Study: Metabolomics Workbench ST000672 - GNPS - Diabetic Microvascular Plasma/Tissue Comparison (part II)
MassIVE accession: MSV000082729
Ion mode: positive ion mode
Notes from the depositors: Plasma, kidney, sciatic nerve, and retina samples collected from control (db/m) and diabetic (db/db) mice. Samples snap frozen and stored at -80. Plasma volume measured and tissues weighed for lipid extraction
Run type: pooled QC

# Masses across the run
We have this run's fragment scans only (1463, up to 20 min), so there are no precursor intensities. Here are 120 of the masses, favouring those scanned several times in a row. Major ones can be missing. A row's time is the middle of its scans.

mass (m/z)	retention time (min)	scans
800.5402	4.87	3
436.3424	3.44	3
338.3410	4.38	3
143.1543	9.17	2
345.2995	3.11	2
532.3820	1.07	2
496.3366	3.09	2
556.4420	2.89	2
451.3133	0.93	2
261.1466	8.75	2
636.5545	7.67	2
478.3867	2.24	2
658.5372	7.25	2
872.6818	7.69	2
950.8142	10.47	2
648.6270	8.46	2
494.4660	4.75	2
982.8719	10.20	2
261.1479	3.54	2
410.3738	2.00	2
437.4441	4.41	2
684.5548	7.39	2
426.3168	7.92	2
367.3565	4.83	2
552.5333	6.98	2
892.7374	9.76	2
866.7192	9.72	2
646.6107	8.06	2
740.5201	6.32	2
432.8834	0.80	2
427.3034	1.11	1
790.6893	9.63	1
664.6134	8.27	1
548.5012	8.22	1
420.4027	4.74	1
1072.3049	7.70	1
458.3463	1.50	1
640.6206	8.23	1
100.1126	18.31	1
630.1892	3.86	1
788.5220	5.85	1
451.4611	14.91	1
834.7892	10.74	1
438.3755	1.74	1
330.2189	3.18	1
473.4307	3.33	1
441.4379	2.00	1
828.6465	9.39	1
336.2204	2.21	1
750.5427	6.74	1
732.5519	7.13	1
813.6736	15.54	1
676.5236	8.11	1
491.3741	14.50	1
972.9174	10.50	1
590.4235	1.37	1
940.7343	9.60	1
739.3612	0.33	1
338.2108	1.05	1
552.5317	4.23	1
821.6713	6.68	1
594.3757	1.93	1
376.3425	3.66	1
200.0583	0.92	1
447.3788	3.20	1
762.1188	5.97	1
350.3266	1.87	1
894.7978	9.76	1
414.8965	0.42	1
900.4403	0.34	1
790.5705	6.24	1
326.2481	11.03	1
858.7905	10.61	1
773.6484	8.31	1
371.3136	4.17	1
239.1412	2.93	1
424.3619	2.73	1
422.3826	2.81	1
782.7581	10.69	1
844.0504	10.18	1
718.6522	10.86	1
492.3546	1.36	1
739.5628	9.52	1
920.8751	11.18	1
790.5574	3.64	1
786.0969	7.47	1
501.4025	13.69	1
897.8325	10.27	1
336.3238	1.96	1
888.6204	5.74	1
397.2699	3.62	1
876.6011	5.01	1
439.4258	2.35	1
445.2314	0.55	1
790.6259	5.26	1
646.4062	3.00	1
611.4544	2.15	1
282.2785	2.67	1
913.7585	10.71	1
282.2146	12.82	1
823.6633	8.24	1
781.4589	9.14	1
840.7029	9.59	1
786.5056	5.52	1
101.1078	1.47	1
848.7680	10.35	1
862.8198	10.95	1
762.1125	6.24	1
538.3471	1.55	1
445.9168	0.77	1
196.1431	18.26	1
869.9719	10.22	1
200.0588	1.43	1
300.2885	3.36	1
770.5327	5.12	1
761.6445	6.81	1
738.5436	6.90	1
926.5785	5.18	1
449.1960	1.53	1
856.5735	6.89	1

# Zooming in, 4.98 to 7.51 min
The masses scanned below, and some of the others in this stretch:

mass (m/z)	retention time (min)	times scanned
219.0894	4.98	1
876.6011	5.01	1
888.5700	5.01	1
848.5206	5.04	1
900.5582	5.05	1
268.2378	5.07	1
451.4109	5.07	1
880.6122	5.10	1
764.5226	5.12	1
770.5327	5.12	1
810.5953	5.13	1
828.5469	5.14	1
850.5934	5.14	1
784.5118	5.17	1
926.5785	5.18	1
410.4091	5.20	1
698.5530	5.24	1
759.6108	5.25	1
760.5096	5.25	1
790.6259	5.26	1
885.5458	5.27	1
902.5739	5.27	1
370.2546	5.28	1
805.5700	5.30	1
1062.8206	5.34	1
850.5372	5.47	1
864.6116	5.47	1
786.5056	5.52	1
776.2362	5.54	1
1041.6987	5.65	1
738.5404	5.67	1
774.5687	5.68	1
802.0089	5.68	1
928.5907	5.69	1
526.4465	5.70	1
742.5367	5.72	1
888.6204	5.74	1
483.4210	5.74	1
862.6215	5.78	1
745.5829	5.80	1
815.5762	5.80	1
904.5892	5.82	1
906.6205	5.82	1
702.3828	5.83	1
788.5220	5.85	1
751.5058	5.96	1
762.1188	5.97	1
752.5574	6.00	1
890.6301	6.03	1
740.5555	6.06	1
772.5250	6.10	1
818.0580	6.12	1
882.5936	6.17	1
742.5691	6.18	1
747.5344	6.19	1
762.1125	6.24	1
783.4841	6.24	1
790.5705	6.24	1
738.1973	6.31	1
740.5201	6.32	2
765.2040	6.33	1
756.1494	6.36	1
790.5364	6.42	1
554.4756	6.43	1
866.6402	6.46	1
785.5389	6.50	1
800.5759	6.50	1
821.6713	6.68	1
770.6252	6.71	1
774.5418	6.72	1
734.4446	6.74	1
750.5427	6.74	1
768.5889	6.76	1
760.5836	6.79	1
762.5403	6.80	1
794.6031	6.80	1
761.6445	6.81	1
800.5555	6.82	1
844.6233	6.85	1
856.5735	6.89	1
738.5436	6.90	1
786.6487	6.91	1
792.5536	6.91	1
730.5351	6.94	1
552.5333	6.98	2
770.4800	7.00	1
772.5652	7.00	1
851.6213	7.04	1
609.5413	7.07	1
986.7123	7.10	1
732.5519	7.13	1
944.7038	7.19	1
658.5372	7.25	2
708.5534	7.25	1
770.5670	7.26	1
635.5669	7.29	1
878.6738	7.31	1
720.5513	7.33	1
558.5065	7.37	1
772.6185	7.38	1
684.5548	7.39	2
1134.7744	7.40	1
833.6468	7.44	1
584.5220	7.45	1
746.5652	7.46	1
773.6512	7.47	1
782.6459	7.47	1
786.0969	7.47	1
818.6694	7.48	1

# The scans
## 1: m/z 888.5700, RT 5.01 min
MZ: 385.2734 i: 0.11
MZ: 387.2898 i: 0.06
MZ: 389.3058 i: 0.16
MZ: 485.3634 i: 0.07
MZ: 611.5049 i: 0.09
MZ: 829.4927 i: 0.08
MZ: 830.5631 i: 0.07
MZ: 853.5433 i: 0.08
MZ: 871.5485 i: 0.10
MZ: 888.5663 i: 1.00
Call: Precursor loses NH3 to 871.5485. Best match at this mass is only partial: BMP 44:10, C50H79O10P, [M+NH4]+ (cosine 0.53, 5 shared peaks).

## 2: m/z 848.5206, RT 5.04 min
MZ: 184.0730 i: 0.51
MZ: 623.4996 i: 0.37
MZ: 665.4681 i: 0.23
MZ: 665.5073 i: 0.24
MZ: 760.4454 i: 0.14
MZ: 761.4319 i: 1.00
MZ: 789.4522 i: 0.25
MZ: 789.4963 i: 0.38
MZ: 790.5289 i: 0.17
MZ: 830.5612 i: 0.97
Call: Ion formula probably C41H80NNaO13P+. Another ion of the same compound would help confirm this. Estimated probability 0.62.
Fragment ions:
- m/z 789.4522 C38H71NaO13P+ loss of C3H9N
- m/z 789.4963 C41H74O12P+

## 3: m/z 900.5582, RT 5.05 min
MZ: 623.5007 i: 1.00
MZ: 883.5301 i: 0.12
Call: Lipid: PI 38:6 (C47H79O13P, [M+NH4]+).
Fragment ions:
- m/z 883.5301 C47H80O13P+ loss of NH3

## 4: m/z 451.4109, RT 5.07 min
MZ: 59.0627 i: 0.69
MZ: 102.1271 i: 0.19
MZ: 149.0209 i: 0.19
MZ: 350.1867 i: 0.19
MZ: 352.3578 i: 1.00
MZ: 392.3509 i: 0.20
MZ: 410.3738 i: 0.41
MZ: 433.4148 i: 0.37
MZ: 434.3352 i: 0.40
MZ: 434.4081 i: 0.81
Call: Low-mass fragments fit 102.1271 C6H16N+.

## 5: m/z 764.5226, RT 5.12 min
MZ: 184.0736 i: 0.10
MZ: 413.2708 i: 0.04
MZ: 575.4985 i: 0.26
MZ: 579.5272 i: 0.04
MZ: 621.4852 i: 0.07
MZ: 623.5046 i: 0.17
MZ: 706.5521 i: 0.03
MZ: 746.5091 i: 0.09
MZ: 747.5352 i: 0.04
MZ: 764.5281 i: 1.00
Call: Ion formula probably C43H75NO8P+. Estimated probability 0.77. Class: Glycerophospholipids.
Fragment ions:
- m/z 184.0736 C5H15NO4P+
- m/z 623.5046 C41H67O4+
- m/z 746.5091 C43H73NO7P+ loss of H2O
- m/z 764.5281 C43H75NO8P+ precursor

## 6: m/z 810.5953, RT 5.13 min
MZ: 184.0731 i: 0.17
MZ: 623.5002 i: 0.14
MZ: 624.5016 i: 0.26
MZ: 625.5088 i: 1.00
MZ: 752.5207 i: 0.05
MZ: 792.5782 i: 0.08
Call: Probably PC 36:1, C44H86NO8P, as [M+Na]+. Another ion of the same compound would help confirm this. Estimated probability 0.77.
Fragment ions:
- m/z 752.5207 C40H76NNaO8P+ loss of C4H10

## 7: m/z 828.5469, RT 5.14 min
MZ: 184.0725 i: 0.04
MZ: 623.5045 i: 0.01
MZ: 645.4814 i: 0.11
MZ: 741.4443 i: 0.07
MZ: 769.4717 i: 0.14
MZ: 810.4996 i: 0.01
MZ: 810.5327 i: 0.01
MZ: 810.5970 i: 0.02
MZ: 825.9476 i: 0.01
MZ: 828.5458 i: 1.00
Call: Ion formula probably C46H80NNaO8P+. Estimated probability 0.87. Class: Glycerophospholipids.
Fragment ions:
- m/z 741.4443 C41H67NaO8P+ loss of C5H13N
- m/z 828.5458 C46H80NNaO8P+ precursor

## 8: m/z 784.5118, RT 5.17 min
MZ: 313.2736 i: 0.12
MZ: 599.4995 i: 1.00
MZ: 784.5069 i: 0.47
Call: [M+H]+ of PS 36:4, C42H74NO10P (rule-based lipid annotation).
Fragment ions:
- m/z 313.2736 C19H37O3+
- m/z 784.5069 C42H75NO10P+ precursor

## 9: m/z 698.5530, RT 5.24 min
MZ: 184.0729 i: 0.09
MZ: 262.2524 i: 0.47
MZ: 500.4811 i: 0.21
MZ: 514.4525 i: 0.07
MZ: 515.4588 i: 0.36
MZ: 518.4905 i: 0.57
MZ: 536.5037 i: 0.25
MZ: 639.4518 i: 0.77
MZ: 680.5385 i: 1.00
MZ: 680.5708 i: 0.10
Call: Precursor loses C6H10O5 to 536.5037, C6H12O6 to 518.4905.

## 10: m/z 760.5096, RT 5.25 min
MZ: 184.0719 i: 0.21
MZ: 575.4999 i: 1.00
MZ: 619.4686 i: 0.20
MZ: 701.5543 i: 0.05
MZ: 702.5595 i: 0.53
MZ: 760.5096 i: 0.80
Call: phosphatidylserine; PS 34:2; C40H74NO10P; [M+H]+.
Fragment ions:
- m/z 619.4686 C34H68O7P+
- m/z 760.5096 C40H75NO10P+ precursor

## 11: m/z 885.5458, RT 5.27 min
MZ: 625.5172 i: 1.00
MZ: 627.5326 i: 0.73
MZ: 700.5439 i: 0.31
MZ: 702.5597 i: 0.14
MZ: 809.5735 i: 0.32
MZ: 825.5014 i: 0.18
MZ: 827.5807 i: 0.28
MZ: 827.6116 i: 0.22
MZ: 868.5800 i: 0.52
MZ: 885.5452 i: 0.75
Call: Probably PI 38:5, C47H81O13P, as [M+H]+. Estimated probability 0.76.
Fragment ions:
- m/z 627.5326 C41H71O4+
- m/z 885.5452 C47H82O13P+ precursor

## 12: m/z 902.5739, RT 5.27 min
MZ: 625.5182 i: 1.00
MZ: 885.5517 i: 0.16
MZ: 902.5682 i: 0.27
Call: Elutes with scan 11, and together they fit one molecule, C47H81O13P, as [M+H]+ there and [M+NH4]+ here. Fragments are those of a phosphatidylinositol. Mass fits PI 38:5, C47H81O13P, as [M+NH4]+. Sum composition; the individual chains are not resolved.
Fragment ions:
- m/z 885.5517 C47H82O13P+ loss of NH3
- m/z 902.5682 C47H85NO13P+ precursor

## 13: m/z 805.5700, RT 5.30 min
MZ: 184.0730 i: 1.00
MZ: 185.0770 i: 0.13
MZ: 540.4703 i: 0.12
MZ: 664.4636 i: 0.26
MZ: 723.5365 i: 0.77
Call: Tentatively the lipid PS 36:2 (C42H78NO10P, [M+NH4]+). Estimated probability 0.66.
Fragment ions:
- m/z 184.0730 C5H15NO4P+

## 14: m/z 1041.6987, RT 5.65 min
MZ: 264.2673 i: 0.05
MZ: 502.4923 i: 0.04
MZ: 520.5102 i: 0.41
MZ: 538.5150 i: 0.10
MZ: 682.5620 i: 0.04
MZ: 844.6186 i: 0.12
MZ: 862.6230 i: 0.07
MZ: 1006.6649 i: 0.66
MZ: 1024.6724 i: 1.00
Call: Ion C52H101N2O18+, likely [M+NH4]+ of C52H97NO18; structure open. Estimated probability 0.98.
Fragment ions:
- m/z 264.2673 C18H34N+
- m/z 682.5620 C40H76NO7+
- m/z 862.6230 C46H88NO13+
- m/z 1006.6649 C52H96NO17+ loss of H2O + NH3
- m/z 1024.6724 C52H98NO18+ loss of NH3

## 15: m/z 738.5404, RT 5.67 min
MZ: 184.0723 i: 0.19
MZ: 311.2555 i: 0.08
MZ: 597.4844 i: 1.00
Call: Ion C42H77NO7P+, likely [M+H]+ of C42H76NO7P; structure open. This scan alone may not settle the call. Estimated probability 0.74.
Fragment ions:
- m/z 184.0723 C5H15NO4P+

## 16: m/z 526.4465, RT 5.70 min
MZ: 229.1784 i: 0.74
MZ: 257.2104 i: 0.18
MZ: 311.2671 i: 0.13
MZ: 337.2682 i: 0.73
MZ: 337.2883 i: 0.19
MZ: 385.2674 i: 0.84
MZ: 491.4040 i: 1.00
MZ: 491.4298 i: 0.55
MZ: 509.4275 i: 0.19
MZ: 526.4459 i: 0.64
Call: Ion formula probably C31H60NO5+.

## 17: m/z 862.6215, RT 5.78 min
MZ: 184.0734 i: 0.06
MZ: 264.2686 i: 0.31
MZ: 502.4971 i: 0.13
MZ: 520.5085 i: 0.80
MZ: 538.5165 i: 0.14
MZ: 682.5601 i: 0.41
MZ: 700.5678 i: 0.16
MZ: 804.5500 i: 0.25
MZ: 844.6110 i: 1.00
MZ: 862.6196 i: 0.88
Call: Tentatively the lipid Hex2Cer 34:1;O2 (C46H87NO13, [M+H]+). Estimated probability 0.66.
Fragment ions:
- m/z 264.2686 C18H34N+
- m/z 502.4971 C34H64NO+
- m/z 520.5085 C34H66NO2+
- m/z 538.5165 C34H68NO3+
- m/z 682.5601 C40H76NO7+
- m/z 700.5678 C44H76O6+•
- m/z 804.5500 C42H78NO13+ loss of C4H10
- m/z 844.6110 C46H86NO12+ loss of H2O
- m/z 862.6196 C46H88NO13+ precursor

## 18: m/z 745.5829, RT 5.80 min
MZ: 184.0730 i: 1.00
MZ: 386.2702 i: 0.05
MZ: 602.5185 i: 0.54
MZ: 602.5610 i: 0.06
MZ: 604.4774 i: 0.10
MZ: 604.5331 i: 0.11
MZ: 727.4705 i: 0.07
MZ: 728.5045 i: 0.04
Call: Ion C41H82N2O7P+, likely [M+H]+ of C41H81N2O7P; structure open. Estimated probability 0.73.
Fragment ions:
- m/z 184.0730 C5H15NO4P+
- m/z 386.2702 C24H36NO3+
- m/z 602.5610 C36H77NO3P+
- m/z 604.5331 C38H70NO4+

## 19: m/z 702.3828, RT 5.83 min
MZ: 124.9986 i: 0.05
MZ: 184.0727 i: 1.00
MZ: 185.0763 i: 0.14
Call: Not annotated.

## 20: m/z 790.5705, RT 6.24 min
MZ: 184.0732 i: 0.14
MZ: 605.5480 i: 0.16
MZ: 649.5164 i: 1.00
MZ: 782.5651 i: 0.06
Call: Probably PC O-38:7, C46H80NO7P, as [M+H]+. Estimated probability 0.83.
Fragment ions:
- m/z 184.0732 C5H15NO4P+
- m/z 605.5480 C39H73O4+

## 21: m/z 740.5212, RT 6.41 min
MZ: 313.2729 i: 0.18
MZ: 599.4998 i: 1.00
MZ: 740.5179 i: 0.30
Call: PE 36:4, C41H74NO8P, [M+H]+; phosphatidylethanolamine by its class-specific fragments.
Fragment ions:
- m/z 313.2729 C19H37O3+
- m/z 599.4998 C39H67O4+
- m/z 740.5179 C41H75NO8P+ precursor

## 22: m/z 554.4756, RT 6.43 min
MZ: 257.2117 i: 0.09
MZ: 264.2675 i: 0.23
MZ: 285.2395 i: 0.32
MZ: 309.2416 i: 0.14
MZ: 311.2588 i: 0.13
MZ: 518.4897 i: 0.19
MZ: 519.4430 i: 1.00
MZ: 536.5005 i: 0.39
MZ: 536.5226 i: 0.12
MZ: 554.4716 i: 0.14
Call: The ion is C33H64NO5+. Estimated probability 0.92. Class: Glycerolipids. This scan alone may not settle the call.
Fragment ions:
- m/z 257.2117 C15H29O3+
- m/z 264.2675 C18H34N+
- m/z 309.2416 C19H33O3+
- m/z 311.2588 C19H35O3+
- m/z 519.4430 C33H59O4+ loss of H2O + NH3
- m/z 554.4716 C33H64NO5+ precursor

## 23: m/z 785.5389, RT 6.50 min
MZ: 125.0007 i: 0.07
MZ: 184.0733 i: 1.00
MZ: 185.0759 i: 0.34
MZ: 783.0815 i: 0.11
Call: Ion formula probably C42H78N2O9P+. Estimated probability 0.77.
Fragment ions:
- m/z 125.0007 C2H6O4P+
- m/z 184.0733 C5H15NO4P+

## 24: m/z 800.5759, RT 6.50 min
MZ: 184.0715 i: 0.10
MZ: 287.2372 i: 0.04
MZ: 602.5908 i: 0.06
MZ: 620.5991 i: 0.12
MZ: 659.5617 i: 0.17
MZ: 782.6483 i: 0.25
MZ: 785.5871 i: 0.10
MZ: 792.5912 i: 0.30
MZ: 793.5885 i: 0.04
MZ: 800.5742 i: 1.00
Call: Precursor loses C2H8NO4P to 659.5617.

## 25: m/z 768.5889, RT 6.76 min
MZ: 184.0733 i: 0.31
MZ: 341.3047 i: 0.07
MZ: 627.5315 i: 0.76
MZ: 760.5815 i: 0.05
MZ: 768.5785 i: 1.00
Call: Ion C44H83NO7P+, likely [M+H]+ of C44H82NO7P; structure open. Estimated probability 0.74.
Fragment ions:
- m/z 184.0733 C5H15NO4P+
- m/z 341.3047 C21H41O3+
- m/z 627.5315 C41H71O4+

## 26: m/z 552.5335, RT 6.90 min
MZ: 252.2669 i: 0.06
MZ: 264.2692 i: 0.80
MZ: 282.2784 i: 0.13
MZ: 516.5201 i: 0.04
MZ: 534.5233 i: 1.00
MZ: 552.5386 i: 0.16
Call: ceramide; Cer 18:1;O2/17:0; C35H69NO3; [M+H]+.
Fragment ions:
- m/z 264.2692 C18H34N+
- m/z 282.2784 C18H36NO+
- m/z 534.5233 C35H68NO2+ loss of H2O
- m/z 552.5386 C35H70NO3+ precursor

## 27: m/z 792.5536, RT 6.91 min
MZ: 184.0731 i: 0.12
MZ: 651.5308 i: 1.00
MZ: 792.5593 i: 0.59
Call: Ion formula probably C45H79NO8P+. This scan alone may not settle the call.

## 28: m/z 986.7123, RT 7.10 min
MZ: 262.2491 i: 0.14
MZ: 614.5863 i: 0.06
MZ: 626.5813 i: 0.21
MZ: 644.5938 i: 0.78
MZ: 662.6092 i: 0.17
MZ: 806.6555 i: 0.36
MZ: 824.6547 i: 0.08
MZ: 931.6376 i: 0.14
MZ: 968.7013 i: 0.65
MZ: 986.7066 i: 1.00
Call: Precursor loses H2O to 968.7013, C6H12O6 to 806.6555, C12H20O10 to 662.6092. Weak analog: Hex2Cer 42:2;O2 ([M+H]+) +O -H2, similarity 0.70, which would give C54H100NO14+.

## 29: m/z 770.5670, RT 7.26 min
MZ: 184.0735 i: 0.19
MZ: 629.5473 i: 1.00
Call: The ion is C43H81NO8P+. Estimated probability 1.00. Class: Glycerophospholipids.
Fragment ions:
- m/z 184.0735 C5H15NO4P+
- m/z 629.5473 C41H73O4+

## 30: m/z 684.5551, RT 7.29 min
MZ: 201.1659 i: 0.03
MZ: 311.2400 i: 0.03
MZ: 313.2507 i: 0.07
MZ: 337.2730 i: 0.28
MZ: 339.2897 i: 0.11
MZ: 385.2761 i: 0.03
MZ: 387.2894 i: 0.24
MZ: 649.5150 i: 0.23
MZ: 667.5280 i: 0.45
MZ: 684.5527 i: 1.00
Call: DG 40:7, C43H70O5, [M+NH4]+; diacylglycerol by its class-specific fragments.
Fragment ions:
- m/z 337.2730 C21H37O3+
- m/z 339.2897 C21H39O3+
- m/z 385.2761 C25H37O3+
- m/z 387.2894 C25H39O3+
- m/z 667.5280 C43H71O5+ loss of NH3
- m/z 684.5527 C43H74NO5+ precursor

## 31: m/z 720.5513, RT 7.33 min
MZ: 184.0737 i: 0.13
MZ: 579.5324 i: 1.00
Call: The ion is C39H79NO8P+. Estimated probability 1.00. Class: Glycerophospholipids.
Fragment ions:
- m/z 184.0737 C5H15NO4P+
- m/z 579.5324 C37H71O4+

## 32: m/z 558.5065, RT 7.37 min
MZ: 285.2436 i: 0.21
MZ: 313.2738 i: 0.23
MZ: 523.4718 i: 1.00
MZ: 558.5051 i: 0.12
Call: Level 3: DG 14:0_16:0 | C33H64O5 | [M+NH4]+.
Fragment ions:
- m/z 285.2436 C17H33O3+
- m/z 313.2738 C19H37O3+
- m/z 523.4718 C33H63O4+ loss of H2O + NH3
- m/z 558.5051 C33H68NO5+ precursor

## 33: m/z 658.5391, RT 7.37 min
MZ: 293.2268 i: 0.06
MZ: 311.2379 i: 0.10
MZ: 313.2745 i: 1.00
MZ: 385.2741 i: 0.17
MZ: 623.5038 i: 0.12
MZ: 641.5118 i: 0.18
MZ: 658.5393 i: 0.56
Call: The fragments point to diacylglycerol: DG 16:0_22:6, C41H68O5, [M+NH4]+.
Fragment ions:
- m/z 293.2268 C22H29+
- m/z 311.2379 C22H31O+
- m/z 313.2745 C19H37O3+
- m/z 385.2741 C25H37O3+
- m/z 623.5038 C41H67O4+ loss of H2O + NH3
- m/z 641.5118 C41H69O5+ loss of NH3
- m/z 658.5393 C41H72NO5+ precursor

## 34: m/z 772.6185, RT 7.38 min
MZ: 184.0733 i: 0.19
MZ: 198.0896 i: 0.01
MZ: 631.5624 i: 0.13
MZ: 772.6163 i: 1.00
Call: Probably PC O-36:2, C44H86NO7P, as [M+H]+. Estimated probability 0.82.
Fragment ions:
- m/z 184.0733 C5H15NO4P+
- m/z 198.0896 C6H17NO4P+
- m/z 631.5624 C41H75O4+
- m/z 772.6163 C44H87NO7P+ precursor

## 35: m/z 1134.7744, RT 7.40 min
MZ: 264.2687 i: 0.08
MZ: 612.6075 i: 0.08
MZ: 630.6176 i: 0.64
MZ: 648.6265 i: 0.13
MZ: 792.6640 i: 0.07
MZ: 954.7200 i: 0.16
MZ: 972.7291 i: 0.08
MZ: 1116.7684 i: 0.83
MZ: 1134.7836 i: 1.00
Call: The ion is C60H112NO18+. Estimated probability 0.98. Class: Sphingolipids.
Fragment ions:
- m/z 264.2687 C18H34N+
- m/z 630.6176 C42H80NO2+
- m/z 648.6265 C42H82NO3+
- m/z 954.7200 C54H100NO12+
- m/z 972.7291 C54H102NO13+
- m/z 1134.7836 C60H112NO18+ precursor

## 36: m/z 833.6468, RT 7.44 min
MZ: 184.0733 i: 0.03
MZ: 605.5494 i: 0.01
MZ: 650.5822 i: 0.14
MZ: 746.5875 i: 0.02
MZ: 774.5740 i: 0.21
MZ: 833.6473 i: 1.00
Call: [M+Na]+ of SM 42:3;O2, C47H91N2O6P. Estimated probability 0.96.
Fragment ions:
- m/z 746.5875 C45H81NO5P+
- m/z 774.5740 C44H82NNaO6P+ loss of C3H9N
- m/z 833.6473 C47H91N2NaO6P+ precursor

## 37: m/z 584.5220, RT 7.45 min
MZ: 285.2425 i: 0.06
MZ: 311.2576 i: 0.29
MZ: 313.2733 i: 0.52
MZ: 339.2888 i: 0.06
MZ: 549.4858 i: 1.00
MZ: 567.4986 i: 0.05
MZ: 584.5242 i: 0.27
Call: diacylglycerol; DG 16:0_16:1; C35H66O5; [M+NH4]+. Chain lengths come from the fragments; sn-positions and double-bond positions are open.
Fragment ions:
- m/z 285.2425 C17H33O3+
- m/z 311.2576 C19H35O3+
- m/z 313.2733 C19H37O3+
- m/z 339.2888 C21H39O3+
- m/z 549.4858 C35H65O4+ loss of H2O + NH3
- m/z 567.4986 C35H67O5+ loss of NH3
- m/z 584.5242 C35H70NO5+ precursor

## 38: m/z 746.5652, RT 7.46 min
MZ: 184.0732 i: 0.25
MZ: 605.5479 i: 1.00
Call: The ion is C41H81NO8P+. Estimated probability 0.97. Class: Glycerophospholipids.
Fragment ions:
- m/z 184.0732 C5H15NO4P+
- m/z 605.5479 C39H73O4+

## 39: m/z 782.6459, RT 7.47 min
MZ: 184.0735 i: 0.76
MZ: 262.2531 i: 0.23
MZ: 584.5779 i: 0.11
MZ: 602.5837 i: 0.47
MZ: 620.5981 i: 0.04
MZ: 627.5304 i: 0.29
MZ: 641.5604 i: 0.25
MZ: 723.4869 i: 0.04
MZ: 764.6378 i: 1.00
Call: Precursor loses H2O to 764.6378, C6H12O6 to 602.5837.

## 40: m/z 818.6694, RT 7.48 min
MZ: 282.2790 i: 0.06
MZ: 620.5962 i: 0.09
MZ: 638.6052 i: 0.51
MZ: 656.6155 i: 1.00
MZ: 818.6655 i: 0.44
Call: Ion C46H92NO10+, likely [M+H]+ of C46H91NO10; structure open. Estimated probability 1.00. Class: Sphingolipids.
Fragment ions:
- m/z 282.2790 C18H36NO+
- m/z 620.5962 C40H78NO3+
- m/z 638.6052 C40H80NO4+
- m/z 656.6155 C40H82NO5+
- m/z 818.6655 C46H92NO10+ precursor

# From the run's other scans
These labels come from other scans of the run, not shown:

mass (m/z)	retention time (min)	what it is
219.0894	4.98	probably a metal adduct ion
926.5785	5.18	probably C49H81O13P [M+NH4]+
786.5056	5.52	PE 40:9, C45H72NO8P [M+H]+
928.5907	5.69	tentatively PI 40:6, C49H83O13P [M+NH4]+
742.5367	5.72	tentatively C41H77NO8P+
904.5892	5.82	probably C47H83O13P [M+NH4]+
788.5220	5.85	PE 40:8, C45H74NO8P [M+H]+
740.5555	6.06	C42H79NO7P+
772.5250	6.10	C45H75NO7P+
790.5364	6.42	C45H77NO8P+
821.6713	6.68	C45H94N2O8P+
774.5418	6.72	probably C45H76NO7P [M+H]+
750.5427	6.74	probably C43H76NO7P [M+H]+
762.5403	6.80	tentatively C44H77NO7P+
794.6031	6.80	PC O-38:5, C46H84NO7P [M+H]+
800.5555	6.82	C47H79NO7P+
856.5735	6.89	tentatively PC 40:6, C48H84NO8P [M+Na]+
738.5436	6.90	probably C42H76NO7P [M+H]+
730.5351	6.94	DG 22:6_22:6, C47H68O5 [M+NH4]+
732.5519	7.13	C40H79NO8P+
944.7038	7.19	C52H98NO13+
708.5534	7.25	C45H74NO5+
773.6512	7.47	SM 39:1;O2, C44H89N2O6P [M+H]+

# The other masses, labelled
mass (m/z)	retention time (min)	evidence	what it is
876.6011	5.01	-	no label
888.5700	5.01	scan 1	no label
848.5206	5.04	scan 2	tentatively C41H80NNaO13P+
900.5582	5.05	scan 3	PI 38:6, C47H79O13P [M+NH4]+
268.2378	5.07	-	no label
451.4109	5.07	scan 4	no label
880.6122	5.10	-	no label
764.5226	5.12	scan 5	tentatively C43H75NO8P+
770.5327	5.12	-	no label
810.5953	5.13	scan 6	likely PC 36:1, C44H86NO8P [M+Na]+
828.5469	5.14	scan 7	tentatively C46H80NNaO8P+
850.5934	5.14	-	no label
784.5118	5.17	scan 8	PS 36:4, C42H74NO10P [M+H]+
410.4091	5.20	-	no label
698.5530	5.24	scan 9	no label
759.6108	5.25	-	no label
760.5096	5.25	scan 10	PS 34:2, C40H74NO10P [M+H]+
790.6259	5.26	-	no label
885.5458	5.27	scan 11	likely PI 38:5, C47H81O13P [M+H]+
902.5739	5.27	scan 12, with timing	probably [M+NH4]+ of the molecule that gives 885.5458 (likely PI 38:5)
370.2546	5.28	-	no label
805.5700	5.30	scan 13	tentatively PS 36:2, C42H78NO10P [M+NH4]+
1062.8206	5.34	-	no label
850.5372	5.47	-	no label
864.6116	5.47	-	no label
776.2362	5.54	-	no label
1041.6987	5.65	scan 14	probably C52H97NO18 [M+NH4]+
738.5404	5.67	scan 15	probably C42H76NO7P [M+H]+
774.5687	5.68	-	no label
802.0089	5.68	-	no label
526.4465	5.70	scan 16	tentatively C31H60NO5+
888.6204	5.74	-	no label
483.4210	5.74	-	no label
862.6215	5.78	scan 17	tentatively Hex2Cer 34:1;O2, C46H87NO13 [M+H]+
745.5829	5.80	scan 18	probably C41H81N2O7P [M+H]+
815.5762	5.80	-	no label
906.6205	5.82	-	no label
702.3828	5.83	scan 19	no label
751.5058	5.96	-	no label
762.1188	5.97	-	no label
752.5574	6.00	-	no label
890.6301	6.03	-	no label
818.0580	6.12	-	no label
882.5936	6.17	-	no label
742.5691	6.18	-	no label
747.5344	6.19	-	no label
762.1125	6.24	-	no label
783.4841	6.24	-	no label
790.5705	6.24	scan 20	likely PC O-38:7, C46H80NO7P [M+H]+
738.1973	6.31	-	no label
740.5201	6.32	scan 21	PE 36:4, C41H74NO8P [M+H]+
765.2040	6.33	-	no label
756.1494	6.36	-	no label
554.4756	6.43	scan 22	probably C33H64NO5+
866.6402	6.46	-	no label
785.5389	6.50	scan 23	tentatively C42H78N2O9P+
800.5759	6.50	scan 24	no label
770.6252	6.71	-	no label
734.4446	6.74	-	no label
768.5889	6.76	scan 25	probably C44H82NO7P [M+H]+
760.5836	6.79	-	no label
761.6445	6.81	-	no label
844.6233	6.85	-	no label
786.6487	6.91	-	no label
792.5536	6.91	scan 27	tentatively C45H79NO8P+
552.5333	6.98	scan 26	Cer 18:1;O2/17:0, C35H69NO3 [M+H]+
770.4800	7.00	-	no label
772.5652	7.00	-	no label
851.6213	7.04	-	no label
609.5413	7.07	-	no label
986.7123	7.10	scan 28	no label
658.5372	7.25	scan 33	DG 16:0_22:6, C41H68O5 [M+NH4]+
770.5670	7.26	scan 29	C43H81NO8P+
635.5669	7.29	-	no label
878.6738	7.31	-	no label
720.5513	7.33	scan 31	C39H79NO8P+
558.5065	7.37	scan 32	DG 14:0_16:0, C33H64O5 [M+NH4]+
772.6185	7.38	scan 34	likely PC O-36:2, C44H86NO7P [M+H]+
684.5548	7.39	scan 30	DG 40:7, C43H70O5 [M+NH4]+
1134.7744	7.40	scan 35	C60H112NO18+
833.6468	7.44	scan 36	SM 42:3;O2, C47H91N2O6P [M+Na]+
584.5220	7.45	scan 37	DG 16:0_16:1, C35H66O5 [M+NH4]+
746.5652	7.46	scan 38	C41H81NO8P+
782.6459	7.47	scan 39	no label
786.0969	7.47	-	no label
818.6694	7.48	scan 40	probably C46H91NO10 [M+H]+

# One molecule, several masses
- At 5.27 min, 2 masses probably come from one molecule, likely PI 38:5 (C47H81O13P): 885.5458 [M+H]+ and 902.5739 [M+NH4]+.